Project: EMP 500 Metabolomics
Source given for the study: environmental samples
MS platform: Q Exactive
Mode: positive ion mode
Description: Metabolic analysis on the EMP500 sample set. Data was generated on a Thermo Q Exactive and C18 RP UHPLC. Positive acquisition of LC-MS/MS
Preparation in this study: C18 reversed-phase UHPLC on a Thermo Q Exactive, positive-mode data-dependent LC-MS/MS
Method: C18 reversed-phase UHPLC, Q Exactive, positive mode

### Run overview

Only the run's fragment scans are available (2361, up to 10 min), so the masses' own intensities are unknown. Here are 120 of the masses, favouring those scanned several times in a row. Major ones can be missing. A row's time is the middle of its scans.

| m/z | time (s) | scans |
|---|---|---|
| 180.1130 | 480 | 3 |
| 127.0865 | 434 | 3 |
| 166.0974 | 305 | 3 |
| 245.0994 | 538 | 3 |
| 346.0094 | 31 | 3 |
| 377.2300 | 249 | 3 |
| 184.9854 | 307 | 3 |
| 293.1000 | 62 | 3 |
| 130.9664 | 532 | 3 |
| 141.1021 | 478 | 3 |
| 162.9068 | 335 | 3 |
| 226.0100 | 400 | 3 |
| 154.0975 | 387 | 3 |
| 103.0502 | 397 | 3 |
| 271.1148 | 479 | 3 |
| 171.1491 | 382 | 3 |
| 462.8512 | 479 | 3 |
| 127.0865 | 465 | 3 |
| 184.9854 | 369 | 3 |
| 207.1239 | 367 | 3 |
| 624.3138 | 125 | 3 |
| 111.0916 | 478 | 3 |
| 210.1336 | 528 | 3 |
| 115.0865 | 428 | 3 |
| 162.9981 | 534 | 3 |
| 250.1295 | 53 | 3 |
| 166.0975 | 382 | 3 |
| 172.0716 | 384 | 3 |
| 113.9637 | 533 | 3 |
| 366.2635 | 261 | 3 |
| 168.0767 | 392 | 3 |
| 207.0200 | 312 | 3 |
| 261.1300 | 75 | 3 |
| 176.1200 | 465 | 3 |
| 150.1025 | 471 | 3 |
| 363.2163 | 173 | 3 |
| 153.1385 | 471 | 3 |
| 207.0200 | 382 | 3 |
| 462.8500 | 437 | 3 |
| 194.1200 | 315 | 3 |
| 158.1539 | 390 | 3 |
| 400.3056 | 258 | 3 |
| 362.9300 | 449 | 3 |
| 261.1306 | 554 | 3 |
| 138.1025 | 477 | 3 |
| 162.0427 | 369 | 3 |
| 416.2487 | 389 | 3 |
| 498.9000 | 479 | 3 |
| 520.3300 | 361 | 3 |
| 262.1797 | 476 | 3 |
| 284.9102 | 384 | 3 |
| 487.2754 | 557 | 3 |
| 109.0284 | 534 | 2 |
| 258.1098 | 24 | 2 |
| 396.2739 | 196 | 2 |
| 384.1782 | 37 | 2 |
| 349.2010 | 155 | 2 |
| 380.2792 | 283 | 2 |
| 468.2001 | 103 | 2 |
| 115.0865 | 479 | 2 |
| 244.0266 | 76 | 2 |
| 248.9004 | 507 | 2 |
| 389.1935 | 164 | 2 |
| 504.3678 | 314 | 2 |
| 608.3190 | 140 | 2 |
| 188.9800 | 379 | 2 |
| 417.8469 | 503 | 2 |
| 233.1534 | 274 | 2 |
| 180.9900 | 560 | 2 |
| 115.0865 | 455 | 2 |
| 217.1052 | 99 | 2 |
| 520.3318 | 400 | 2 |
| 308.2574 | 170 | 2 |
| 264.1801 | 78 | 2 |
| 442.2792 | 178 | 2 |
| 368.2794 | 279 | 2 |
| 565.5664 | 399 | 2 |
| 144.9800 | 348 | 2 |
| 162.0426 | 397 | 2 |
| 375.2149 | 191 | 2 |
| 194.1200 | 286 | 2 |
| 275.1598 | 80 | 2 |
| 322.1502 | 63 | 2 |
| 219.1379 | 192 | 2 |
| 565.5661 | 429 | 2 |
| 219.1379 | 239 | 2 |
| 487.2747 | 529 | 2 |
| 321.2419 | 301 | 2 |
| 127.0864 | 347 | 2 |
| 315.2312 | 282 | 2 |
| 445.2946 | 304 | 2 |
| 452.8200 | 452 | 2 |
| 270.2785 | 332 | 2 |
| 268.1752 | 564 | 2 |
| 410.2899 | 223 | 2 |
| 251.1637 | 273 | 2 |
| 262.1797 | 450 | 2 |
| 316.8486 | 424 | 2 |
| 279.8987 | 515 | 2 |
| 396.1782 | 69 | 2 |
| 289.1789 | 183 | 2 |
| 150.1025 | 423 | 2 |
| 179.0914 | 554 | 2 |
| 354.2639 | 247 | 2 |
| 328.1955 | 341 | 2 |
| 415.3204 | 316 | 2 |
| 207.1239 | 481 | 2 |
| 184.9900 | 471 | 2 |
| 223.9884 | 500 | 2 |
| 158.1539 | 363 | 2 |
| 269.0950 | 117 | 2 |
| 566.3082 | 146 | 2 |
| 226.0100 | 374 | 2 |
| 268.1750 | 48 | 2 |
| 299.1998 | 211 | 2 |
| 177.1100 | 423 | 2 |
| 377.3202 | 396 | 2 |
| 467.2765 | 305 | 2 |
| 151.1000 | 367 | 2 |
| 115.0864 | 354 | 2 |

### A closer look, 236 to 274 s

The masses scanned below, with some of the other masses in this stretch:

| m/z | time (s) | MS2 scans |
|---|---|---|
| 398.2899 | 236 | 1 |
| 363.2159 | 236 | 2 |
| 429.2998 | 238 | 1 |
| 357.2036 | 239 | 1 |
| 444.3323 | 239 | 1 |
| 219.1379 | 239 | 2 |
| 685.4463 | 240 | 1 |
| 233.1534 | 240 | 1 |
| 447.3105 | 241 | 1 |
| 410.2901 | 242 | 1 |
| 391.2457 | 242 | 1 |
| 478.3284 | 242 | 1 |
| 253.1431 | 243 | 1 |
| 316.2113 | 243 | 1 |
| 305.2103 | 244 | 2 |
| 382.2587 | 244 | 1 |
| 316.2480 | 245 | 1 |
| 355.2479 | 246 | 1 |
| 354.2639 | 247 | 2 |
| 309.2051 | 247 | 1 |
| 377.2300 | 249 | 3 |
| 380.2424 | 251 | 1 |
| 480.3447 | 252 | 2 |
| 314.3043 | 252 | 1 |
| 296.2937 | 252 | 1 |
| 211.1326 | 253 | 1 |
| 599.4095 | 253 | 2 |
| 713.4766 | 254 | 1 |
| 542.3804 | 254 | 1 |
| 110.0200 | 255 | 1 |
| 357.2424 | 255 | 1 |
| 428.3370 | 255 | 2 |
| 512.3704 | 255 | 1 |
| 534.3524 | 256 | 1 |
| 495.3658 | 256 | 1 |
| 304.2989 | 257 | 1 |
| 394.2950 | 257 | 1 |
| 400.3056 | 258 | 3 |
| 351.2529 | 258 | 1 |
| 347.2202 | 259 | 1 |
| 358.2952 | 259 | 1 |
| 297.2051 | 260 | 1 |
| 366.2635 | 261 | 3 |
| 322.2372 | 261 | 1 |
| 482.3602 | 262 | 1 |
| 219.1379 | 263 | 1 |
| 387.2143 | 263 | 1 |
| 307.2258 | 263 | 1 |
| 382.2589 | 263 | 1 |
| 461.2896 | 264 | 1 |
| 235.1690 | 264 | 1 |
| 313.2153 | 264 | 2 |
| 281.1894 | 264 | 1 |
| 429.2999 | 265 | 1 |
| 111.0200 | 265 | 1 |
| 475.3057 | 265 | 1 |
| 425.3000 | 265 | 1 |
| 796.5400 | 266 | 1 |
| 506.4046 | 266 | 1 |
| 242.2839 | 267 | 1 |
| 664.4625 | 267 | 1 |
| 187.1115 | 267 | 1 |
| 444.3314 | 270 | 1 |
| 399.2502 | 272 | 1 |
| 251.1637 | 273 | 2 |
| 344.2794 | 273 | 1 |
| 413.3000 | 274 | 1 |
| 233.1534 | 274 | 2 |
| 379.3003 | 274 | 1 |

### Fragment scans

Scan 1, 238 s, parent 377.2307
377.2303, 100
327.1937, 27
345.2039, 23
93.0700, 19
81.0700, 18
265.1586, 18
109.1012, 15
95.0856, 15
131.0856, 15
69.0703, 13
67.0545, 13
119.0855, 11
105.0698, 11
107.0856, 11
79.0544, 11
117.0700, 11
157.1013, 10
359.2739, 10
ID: Composition C22H33O5+; not identified further.
Peaks:
377.2303: C22H33O5+ precursor
327.1937: C21H27O3+
265.1586: C19H21O+
157.1013: C12H13+
131.0856: C10H11+
119.0855: C9H11+
117.0700: C9H9+
109.1012: C8H13+
107.0856: C8H11+
105.0698: C8H9+
95.0856: C7H11+
93.0700: C7H9+
81.0700: C6H9+
79.0544: C6H7+
69.0703: C5H9+
67.0545: C5H7+

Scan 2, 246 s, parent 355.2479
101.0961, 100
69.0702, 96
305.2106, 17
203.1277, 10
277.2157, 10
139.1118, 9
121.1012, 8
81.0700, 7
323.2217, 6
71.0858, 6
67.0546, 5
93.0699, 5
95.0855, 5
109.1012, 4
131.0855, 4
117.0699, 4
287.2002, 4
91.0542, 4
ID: Likely formula C20H34O5 ([M+H]+, ion C20H35O5+).
Peaks:
323.2217: C19H31O4+ (CH4O lost)
305.2106: C19H29O3+
277.2157: C18H29O2+ (C2H6O3 lost)
203.1277: C10H19O4+
139.1118: C9H15O+
131.0855: C10H11+
121.1012: C9H13+
109.1012: C8H13+
101.0961: C6H13O+
95.0855: C7H11+
93.0699: C7H9+
81.0700: C6H9+
71.0858: C5H11+
69.0702: C5H9+
67.0546: C5H7+

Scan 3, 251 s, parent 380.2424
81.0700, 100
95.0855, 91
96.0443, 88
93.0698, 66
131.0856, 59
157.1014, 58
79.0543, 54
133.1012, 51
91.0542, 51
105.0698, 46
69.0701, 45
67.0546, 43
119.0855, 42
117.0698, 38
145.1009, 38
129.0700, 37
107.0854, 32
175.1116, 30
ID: Composition C21H34NO5+; not identified further.
Peaks:
175.1116: C12H15O+
157.1014: C12H13+
145.1009: C11H13+
133.1012: C10H13+
131.0856: C10H11+
129.0700: C10H9+
119.0855: C9H11+
117.0698: C9H9+
107.0854: C8H11+
105.0698: C8H9+
95.0855: C7H11+
93.0698: C7H9+
91.0542: C7H7+
81.0700: C6H9+
79.0543: C6H7+
69.0701: C5H9+
67.0546: C5H7+

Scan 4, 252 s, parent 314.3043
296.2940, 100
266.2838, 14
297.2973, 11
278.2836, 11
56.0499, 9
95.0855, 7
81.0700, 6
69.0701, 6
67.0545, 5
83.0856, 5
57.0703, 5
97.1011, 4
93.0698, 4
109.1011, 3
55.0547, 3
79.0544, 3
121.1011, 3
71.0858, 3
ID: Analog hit: SPB 17:1;O2 | [M+H]+ | delta +28.0313 | +C2H4. 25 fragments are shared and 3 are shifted. Likely C19H39NO2, observed as [M+H]+. Probably C2H4 more (chain two carbons longer, or two methyls); the site is not known. Treat the relationship as a lead only.
Peaks:
296.2940: C19H38NO+ (H2O lost)
278.2836: C19H36N+ (2 H2O lost)
266.2838: C18H36N+ (CH4O2 lost)
121.1011: C9H13+
109.1011: C8H13+
97.1011: C7H13+
95.0855: C7H11+
93.0698: C7H9+
83.0856: C6H11+
81.0700: C6H9+
79.0544: C6H7+
71.0858: C5H11+
69.0701: C5H9+
67.0545: C5H7+
57.0703: C4H9+
56.0499: C3H6N+
55.0547: C4H7+

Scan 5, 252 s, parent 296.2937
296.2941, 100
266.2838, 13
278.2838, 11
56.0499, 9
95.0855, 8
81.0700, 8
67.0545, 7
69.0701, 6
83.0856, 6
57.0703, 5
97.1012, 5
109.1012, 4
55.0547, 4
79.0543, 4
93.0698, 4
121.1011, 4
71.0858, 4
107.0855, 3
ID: Elutes with scan 4, and the two masses fit one molecule, C19H39NO2, as [M+H]+ there and [M+H-H2O]+ here. So this ion is probably C19H38NO+.
Peaks:
296.2941: C19H38NO+ precursor
278.2838: C19H36N+ (H2O lost)
266.2838: C18H36N+ (CH2O lost)
121.1011: C9H13+
109.1012: C8H13+
107.0855: C8H11+
97.1012: C7H13+
95.0855: C7H11+
93.0698: C7H9+
83.0856: C6H11+
81.0700: C6H9+
79.0543: C6H7+
71.0858: C5H11+
69.0701: C5H9+
67.0545: C5H7+
57.0703: C4H9+
56.0499: C3H6N+
55.0547: C4H7+

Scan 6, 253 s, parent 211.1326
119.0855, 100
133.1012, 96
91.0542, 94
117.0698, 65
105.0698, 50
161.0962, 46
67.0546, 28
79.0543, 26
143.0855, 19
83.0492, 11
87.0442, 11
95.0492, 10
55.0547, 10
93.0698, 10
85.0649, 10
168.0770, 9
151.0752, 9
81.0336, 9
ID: Likely formula C12H18O3 ([M+H]+, ion C12H19O3+).
Peaks:
161.0962: C11H13O+
151.0752: C9H11O2+ (C3H8O lost)
143.0855: C11H11+
133.1012: C10H13+ (C2H6O3 lost)
119.0855: C9H11+ (C3H8O3 lost)
117.0698: C9H9+
105.0698: C8H9+
95.0492: C6H7O+
93.0698: C7H9+
91.0542: C7H7+
87.0442: C4H7O2+
85.0649: C5H9O+
83.0492: C5H7O+
81.0336: C5H5O+
79.0543: C6H7+
67.0546: C5H7+
55.0547: C4H7+

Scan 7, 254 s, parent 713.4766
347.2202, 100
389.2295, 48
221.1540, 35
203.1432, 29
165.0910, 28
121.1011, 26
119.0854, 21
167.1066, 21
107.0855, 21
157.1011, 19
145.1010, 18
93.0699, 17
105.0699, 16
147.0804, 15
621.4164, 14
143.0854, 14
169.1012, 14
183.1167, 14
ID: Fragments with one fitting formula: 169.1012 C13H13+, 157.1011 C12H13+, 145.1010 C11H13+, 143.0854 C11H11+, 121.1011 C9H13+, 119.0854 C9H11+, 107.0855 C8H11+, 105.0699 C8H9+, 93.0699 C7H9+.

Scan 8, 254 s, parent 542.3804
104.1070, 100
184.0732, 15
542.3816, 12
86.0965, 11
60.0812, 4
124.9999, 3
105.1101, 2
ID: Composition C26H57NO8P+; not identified further.
Peaks:
542.3816: C26H57NO8P+ precursor
184.0732: C5H15NO4P+
104.1070: C5H14NO+
86.0965: C5H12N+
60.0812: C3H10N+

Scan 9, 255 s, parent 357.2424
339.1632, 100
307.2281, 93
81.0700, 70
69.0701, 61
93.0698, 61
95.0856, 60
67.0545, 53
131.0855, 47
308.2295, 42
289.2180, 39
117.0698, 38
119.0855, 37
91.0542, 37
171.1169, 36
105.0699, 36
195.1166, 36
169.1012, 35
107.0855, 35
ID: Composition C23H33O3+; not identified further. This scan alone may not settle the call.
Peaks:
307.2281: C19H31O3+ (C4H2 lost)
195.1166: C15H15+
171.1169: C13H15+
169.1012: C13H13+
131.0855: C10H11+
119.0855: C9H11+
117.0698: C9H9+
107.0855: C8H11+
105.0699: C8H9+
95.0856: C7H11+
93.0698: C7H9+
91.0542: C7H7+
81.0700: C6H9+
69.0701: C5H9+
67.0545: C5H7+

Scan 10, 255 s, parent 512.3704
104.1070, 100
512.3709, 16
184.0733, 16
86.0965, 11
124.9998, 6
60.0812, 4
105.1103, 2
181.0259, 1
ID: Composition C25H55NO7P+; not identified further.
Peaks:
512.3709: C25H55NO7P+ precursor
184.0733: C5H15NO4P+
124.9998: C2H6O4P+
104.1070: C5H14NO+
86.0965: C5H12N+
60.0812: C3H10N+

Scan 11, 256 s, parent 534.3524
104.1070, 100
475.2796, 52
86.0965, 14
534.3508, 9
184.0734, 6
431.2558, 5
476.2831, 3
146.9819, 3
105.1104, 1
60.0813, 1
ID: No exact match. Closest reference: LPC O-18:0 ([M+Na]+ 532.3737), shifted by +1.9793 (+O -CH2). (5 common, 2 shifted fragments) So [M+Na]+ of C25H54NO7P.
Peaks:
534.3508: C25H54NNaO7P+ precursor
475.2796: C22H45NaO7P+ (C3H9N lost)
146.9819: C2H5NaO4P+
104.1070: C5H14NO+
86.0965: C5H12N+
60.0813: C3H10N+

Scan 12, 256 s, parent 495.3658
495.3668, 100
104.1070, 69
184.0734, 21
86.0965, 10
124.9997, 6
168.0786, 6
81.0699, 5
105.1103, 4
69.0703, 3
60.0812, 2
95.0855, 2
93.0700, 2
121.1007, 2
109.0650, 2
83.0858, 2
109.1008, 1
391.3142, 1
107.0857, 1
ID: Fragments with one fitting formula: 104.1070 C5H14NO+, 86.0965 C5H12N+, 81.0699 C6H9+, 69.0703 C5H9+. Possible markers: 104.1070 (choline).

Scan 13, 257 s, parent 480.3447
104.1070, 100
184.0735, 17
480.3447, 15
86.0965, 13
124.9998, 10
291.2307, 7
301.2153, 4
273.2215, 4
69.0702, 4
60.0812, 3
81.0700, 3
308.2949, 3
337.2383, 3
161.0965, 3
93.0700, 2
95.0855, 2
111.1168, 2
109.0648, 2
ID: Composition C24H51NO6P+; not identified further.
Peaks:
480.3447: C24H51NO6P+ precursor
184.0735: C5H15NO4P+
124.9998: C2H6O4P+
104.1070: C5H14NO+
86.0965: C5H12N+

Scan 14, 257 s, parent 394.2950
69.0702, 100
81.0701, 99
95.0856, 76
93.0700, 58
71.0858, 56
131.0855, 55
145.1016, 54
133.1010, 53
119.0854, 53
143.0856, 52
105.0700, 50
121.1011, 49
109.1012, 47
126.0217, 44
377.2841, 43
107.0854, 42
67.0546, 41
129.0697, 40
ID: Likely formula C23H36O4 ([M+NH4]+, ion C23H40NO4+).
Peaks:
145.1016: C11H13+
143.0856: C11H11+
133.1010: C10H13+
131.0855: C10H11+
129.0697: C10H9+
121.1011: C9H13+
119.0854: C9H11+
109.1012: C8H13+
107.0854: C8H11+
105.0700: C8H9+
95.0856: C7H11+
93.0700: C7H9+
81.0701: C6H9+
71.0858: C5H11+
69.0702: C5H9+
67.0546: C5H7+

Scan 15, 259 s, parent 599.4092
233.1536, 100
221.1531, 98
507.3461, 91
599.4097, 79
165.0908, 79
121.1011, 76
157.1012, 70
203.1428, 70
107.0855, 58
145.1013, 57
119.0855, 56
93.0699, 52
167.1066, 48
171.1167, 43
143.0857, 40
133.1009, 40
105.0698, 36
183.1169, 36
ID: Formula only (level 4): C40H54O4, [M+H]+.
Peaks:
599.4097: C40H55O4+ precursor
507.3461: C33H47O4+ (C7H8 lost)
233.1536: C15H21O2+
221.1531: C14H21O2+
203.1428: C14H19O+
183.1169: C14H15+
171.1167: C13H15+
167.1066: C10H15O2+
165.0908: C10H13O2+
157.1012: C12H13+
145.1013: C11H13+
143.0857: C11H11+
133.1009: C10H13+
121.1011: C9H13+
119.0855: C9H11+
107.0855: C8H11+
105.0698: C8H9+
93.0699: C7H9+

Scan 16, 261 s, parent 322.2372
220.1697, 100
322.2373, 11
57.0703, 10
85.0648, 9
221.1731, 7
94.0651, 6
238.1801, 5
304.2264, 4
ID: Composition C19H32NO3+; not identified further.
Peaks:
322.2373: C19H32NO3+ precursor
238.1801: C14H24NO2+ (C5H8O lost)
220.1697: C14H22NO+
94.0651: C6H8N+
85.0648: C5H9O+
57.0703: C4H9+

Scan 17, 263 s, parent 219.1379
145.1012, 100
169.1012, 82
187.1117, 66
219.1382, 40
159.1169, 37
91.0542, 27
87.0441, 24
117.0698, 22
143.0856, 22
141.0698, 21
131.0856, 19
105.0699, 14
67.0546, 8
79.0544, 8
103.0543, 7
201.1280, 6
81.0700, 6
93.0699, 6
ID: Composition C14H19O2+; not identified further.
Peaks:
219.1382: C14H19O2+ precursor
201.1280: C14H17O+ (H2O lost)
187.1117: C13H15O+ (CH4O lost)
169.1012: C13H13+
159.1169: C12H15+ (C2H4O2 lost)
145.1012: C11H13+ (C3H6O2 lost)
143.0856: C11H11+ (C3H8O2 lost)
141.0698: C11H9+
131.0856: C10H11+ (C4H8O2 lost)
117.0698: C9H9+
105.0699: C8H9+
103.0543: C8H7+
93.0699: C7H9+
91.0542: C7H7+
87.0441: C4H7O2+
81.0700: C6H9+
79.0544: C6H7+
67.0546: C5H7+

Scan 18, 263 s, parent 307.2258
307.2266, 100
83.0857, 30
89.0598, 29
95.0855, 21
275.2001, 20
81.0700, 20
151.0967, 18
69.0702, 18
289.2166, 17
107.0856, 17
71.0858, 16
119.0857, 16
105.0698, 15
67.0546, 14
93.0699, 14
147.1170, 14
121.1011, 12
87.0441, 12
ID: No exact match. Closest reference: FA 20:4 ([M+H]+ 305.2475), shifted by +1.9793 (+O -CH2). (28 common, 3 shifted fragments) Ion C19H31O3+, neutral C19H30O3. The scaffold is a hypothesis.
Peaks:
307.2266: C19H31O3+ precursor
289.2166: C19H29O2+ (H2O lost)
147.1170: C11H15+
121.1011: C9H13+
119.0857: C9H11+
107.0856: C8H11+
105.0698: C8H9+
95.0855: C7H11+
93.0699: C7H9+
83.0857: C6H11+
81.0700: C6H9+
71.0858: C5H11+
69.0702: C5H9+
67.0546: C5H7+

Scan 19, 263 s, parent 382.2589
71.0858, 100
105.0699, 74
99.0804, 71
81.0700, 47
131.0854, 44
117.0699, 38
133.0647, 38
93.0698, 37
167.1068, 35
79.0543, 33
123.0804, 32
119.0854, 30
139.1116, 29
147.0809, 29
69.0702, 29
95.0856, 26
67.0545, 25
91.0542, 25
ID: Likely formula C21H32O5 ([M+NH4]+, ion C21H36NO5+).
Peaks:
167.1068: C10H15O2+
147.0809: C10H11O+
139.1116: C9H15O+
133.0647: C9H9O+
131.0854: C10H11+
123.0804: C8H11O+
119.0854: C9H11+
117.0699: C9H9+
105.0699: C8H9+
99.0804: C6H11O+
95.0856: C7H11+
93.0698: C7H9+
91.0542: C7H7+
81.0700: C6H9+
79.0543: C6H7+
71.0858: C5H11+
69.0702: C5H9+
67.0545: C5H7+

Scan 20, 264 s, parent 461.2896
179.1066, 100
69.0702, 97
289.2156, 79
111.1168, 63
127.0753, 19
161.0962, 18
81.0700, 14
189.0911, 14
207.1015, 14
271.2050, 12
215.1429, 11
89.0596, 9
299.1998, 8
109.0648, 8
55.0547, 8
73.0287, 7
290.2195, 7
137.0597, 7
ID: Tentative composition C27H41O6+.
Peaks:
299.1998: C20H27O2+
289.2156: C19H29O2+
271.2050: C19H27O+
215.1429: C15H19O+
207.1015: C12H15O3+
189.0911: C12H13O2+
179.1066: C11H15O2+
161.0962: C11H13O+
137.0597: C8H9O2+
127.0753: C7H11O2+
111.1168: C8H15+
109.0648: C7H9O+
81.0700: C6H9+
73.0287: C3H5O2+
69.0702: C5H9+
55.0547: C4H7+

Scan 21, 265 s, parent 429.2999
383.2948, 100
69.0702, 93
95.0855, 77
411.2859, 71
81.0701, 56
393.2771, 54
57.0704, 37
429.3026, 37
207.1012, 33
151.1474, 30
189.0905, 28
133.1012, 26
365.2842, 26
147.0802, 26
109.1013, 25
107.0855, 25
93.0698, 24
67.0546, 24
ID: Composition C27H41O4+; not identified further.
Peaks:
429.3026: C27H41O4+ precursor
393.2771: C27H37O2+ (2 H2O lost)
383.2948: C26H39O2+ (CH2O2 lost)
365.2842: C26H37O+ (CH2O2 + H2O lost)
207.1012: C12H15O3+
189.0905: C12H13O2+
151.1474: C11H19+
147.0802: C10H11O+
133.1012: C10H13+
109.1013: C8H13+
107.0855: C8H11+
95.0855: C7H11+
93.0698: C7H9+
81.0701: C6H9+
69.0702: C5H9+
67.0546: C5H7+
57.0704: C4H9+

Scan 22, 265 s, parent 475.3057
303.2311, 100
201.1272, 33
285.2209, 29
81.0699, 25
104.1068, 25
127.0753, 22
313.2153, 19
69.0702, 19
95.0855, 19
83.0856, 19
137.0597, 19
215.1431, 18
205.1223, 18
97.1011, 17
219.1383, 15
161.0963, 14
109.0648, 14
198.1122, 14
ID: Likely formula C28H42O6 ([M+H]+, ion C28H43O6+).
Peaks:
313.2153: C21H29O2+
303.2311: C20H31O2+
285.2209: C20H29O+
219.1383: C14H19O2+
215.1431: C15H19O+
205.1223: C13H17O2+
201.1272: C14H17O+
161.0963: C11H13O+
137.0597: C8H9O2+
127.0753: C7H11O2+
109.0648: C7H9O+
97.1011: C7H13+
95.0855: C7H11+
83.0856: C6H11+
81.0699: C6H9+
69.0702: C5H9+

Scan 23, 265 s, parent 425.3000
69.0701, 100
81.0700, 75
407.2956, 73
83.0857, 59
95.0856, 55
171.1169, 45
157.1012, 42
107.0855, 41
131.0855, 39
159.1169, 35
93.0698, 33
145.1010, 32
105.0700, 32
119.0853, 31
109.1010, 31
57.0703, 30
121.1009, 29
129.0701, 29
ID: Fragments with one fitting formula: 171.1169 C13H15+, 159.1169 C12H15+, 157.1012 C12H13+, 145.1010 C11H13+, 131.0855 C10H11+, 129.0701 C10H9+, 121.1009 C9H13+, 119.0853 C9H11+, 109.1010 C8H13+, 107.0855 C8H11+, 105.0700 C8H9+, 95.0856 C7H11+, 93.0698 C7H9+, 83.0857 C6H11+, 81.0700 C6H9+, 69.0701 C5H9+, 57.0703 C4H9+.

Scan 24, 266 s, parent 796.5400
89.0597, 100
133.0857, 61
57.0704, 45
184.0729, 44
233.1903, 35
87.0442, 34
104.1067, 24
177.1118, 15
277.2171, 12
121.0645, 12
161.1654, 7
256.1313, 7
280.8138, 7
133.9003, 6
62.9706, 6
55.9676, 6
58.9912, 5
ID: Fragments with one fitting formula: 161.1654 C8H21N2O+, 104.1067 C5H14NO+, 89.0597 C4H9O2+, 87.0442 C4H7O2+, 57.0704 C4H9+. Possible markers: 104.1067 (choline), 89.0597 (polyethylene glycol unit).

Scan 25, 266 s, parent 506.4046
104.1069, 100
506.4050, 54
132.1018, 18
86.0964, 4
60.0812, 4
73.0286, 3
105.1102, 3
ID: The ion is best explained as C27H56NO7+.

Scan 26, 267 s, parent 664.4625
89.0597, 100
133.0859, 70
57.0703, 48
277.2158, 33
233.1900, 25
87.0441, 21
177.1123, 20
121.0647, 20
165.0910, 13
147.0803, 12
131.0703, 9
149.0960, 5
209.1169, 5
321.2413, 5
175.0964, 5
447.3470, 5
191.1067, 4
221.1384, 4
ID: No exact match. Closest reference: Nonoxynol-9, CCCCCCCCCc1ccc(OCCOCCOCCOCCOCCOCCOCCOCCOCCO)cc1 ([M+NH4]+ 634.4525), shifted by +30.0106 (+CH2O). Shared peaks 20, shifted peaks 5. So [M+NH4]+ of C34H62O11. The link is tentative.
Peaks:
321.2413: C20H33O3+
277.2158: C18H29O2+
221.1384: C10H21O5+
209.1169: C12H17O3+
191.1067: C12H15O2+
177.1123: C8H17O4+
175.0964: C8H15O4+
165.0910: C10H13O2+
149.0960: C10H13O+
147.0803: C10H11O+
133.0859: C6H13O3+
131.0703: C6H11O3+
121.0647: C8H9O+
89.0597: C4H9O2+
87.0441: C4H7O2+
57.0703: C4H9+

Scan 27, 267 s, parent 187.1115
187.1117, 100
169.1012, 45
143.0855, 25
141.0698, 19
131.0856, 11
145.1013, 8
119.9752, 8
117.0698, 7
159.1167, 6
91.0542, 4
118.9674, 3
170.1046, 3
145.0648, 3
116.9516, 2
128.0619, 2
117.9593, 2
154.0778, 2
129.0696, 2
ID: Composition C13H15O+; not identified further.
Peaks:
187.1117: C13H15O+ precursor
169.1012: C13H13+ (H2O lost)
159.1167: C12H15+ (CO lost)
145.1013: C11H13+ (C2H2O lost)
145.0648: C10H9O+ (C3H6 lost)
143.0855: C11H11+ (C2H4O lost)
141.0698: C11H9+ (C2H6O lost)
131.0856: C10H11+ (C3H4O lost)
129.0696: C10H9+ (C3H6O lost)
117.0698: C9H9+ (C4H6O lost)
91.0542: C7H7+ (C6H8O lost)

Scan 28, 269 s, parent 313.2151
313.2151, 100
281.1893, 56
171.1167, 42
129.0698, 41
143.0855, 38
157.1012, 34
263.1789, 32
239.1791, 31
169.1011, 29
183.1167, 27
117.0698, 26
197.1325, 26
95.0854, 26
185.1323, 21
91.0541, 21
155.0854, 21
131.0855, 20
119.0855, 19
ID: Composition C21H29O2+; not identified further.
Peaks:
313.2151: C21H29O2+ precursor
281.1893: C20H25O+ (CH4O lost)
263.1789: C20H23+
239.1791: C18H23+ (C3H6O2 lost)
197.1325: C15H17+
185.1323: C14H17+
183.1167: C14H15+
171.1167: C13H15+
169.1011: C13H13+
157.1012: C12H13+
155.0854: C12H11+
143.0855: C11H11+
131.0855: C10H11+
129.0698: C10H9+
119.0855: C9H11+
117.0698: C9H9+
95.0854: C7H11+
91.0541: C7H7+

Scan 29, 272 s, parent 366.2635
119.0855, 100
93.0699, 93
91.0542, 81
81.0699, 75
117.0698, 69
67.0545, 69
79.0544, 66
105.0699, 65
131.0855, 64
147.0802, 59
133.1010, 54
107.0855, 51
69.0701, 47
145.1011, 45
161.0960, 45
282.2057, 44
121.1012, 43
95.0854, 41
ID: Composition C21H36NO4+; not identified further.
Peaks:
282.2057: C16H28NO3+ (C5H8O lost)
161.0960: C11H13O+
147.0802: C10H11O+
145.1011: C11H13+
133.1010: C10H13+
131.0855: C10H11+
121.1012: C9H13+
119.0855: C9H11+
117.0698: C9H9+
107.0855: C8H11+
105.0699: C8H9+
95.0854: C7H11+
93.0699: C7H9+
91.0542: C7H7+
81.0699: C6H9+
79.0544: C6H7+
69.0701: C5H9+
67.0545: C5H7+

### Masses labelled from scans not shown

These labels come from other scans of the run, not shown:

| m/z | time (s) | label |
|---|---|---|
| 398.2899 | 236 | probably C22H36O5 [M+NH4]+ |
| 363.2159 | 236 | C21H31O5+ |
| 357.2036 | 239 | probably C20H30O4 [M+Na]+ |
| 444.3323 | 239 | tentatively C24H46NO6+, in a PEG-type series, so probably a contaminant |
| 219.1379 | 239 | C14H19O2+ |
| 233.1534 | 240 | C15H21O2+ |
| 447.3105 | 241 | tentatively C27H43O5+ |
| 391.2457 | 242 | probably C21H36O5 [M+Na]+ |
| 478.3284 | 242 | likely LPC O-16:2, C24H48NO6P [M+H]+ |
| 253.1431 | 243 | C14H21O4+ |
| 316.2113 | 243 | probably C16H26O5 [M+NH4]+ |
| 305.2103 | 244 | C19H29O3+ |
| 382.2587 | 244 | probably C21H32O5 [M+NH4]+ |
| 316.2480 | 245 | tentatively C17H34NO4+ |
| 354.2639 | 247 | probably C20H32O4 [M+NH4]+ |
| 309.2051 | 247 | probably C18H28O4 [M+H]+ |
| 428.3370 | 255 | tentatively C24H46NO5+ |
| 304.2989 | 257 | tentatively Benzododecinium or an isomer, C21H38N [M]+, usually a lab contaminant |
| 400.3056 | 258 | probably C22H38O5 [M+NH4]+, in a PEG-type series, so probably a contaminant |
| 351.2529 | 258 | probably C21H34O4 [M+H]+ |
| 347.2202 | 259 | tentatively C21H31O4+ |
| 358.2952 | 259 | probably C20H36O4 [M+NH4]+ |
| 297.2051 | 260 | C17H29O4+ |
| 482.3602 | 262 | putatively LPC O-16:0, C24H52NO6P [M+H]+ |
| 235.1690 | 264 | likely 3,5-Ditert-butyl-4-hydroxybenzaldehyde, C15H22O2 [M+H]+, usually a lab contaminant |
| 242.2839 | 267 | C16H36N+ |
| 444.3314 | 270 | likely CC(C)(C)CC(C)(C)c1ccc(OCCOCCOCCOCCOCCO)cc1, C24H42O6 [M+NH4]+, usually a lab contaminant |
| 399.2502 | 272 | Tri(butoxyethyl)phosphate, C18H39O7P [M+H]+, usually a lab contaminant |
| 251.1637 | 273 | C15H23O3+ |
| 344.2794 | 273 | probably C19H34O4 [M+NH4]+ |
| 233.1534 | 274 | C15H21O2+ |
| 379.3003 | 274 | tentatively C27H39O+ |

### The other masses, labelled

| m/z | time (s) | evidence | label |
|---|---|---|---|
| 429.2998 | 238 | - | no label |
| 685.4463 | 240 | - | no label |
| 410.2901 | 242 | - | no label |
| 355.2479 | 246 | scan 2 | probably C20H34O5 [M+H]+ |
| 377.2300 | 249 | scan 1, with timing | C22H33O5+, though it may just be [M+Na]+ of the molecule that gives 355.2479 (C20H34O5) |
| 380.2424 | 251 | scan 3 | C21H34NO5+ |
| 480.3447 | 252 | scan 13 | C24H51NO6P+ |
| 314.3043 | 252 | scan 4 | probably C19H39NO2 [M+H]+ |
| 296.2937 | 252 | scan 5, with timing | probably [M+H-H2O]+ of the molecule that gives 314.3043 (C19H39NO2) |
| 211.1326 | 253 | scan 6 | probably C12H18O3 [M+H]+ |
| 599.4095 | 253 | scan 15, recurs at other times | probably C40H54O4 [M+H]+ (perhaps background, or a peak's tail) |
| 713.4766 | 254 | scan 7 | no label |
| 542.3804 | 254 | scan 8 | C26H57NO8P+ |
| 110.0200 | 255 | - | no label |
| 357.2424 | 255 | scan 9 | probably C23H33O3+ |
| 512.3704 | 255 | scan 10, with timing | probably [M+H]+ of the molecule that gives 534.3524 (C25H54NO7P) |
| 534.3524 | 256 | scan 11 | probably C25H54NO7P [M+Na]+ |
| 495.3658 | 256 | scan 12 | no label |
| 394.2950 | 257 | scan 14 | probably C23H36O4 [M+NH4]+ |
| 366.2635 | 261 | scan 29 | C21H36NO4+ |
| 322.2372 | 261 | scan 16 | C19H32NO3+ |
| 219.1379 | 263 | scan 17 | C14H19O2+ |
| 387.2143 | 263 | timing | probably [M+Na]+ of the molecule that gives 382.2589 (C21H32O5) |
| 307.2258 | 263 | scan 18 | probably C19H30O3 [M+H]+ |
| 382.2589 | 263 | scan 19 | probably C21H32O5 [M+NH4]+ |
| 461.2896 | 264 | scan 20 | tentatively C27H41O6+ |
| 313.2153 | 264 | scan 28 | C21H29O2+ |
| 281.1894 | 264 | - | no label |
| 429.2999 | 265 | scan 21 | C27H41O4+ |
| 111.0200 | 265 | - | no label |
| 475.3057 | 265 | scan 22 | probably C28H42O6 [M+H]+ |
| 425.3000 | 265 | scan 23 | no label |
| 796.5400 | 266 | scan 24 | no label |
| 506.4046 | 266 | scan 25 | C27H56NO7+ |
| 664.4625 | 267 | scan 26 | probably C34H62O11 [M+NH4]+, in a PEG-type series, so probably a contaminant |
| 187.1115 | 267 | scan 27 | C13H15O+ |
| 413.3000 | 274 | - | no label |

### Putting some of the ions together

- At 252 s, 2 masses probably come from one molecule, C19H39NO2: 314.3043 [M+H]+ and 296.2937 [M+H-H2O]+.
- At 256 s, 2 masses probably come from one molecule, C25H54NO7P: 534.3524 [M+Na]+ and 512.3704 [M+H]+.
- At 263 s, 2 masses probably come from one molecule, C21H32O5: 382.2589 [M+NH4]+ and 387.2143 [M+Na]+.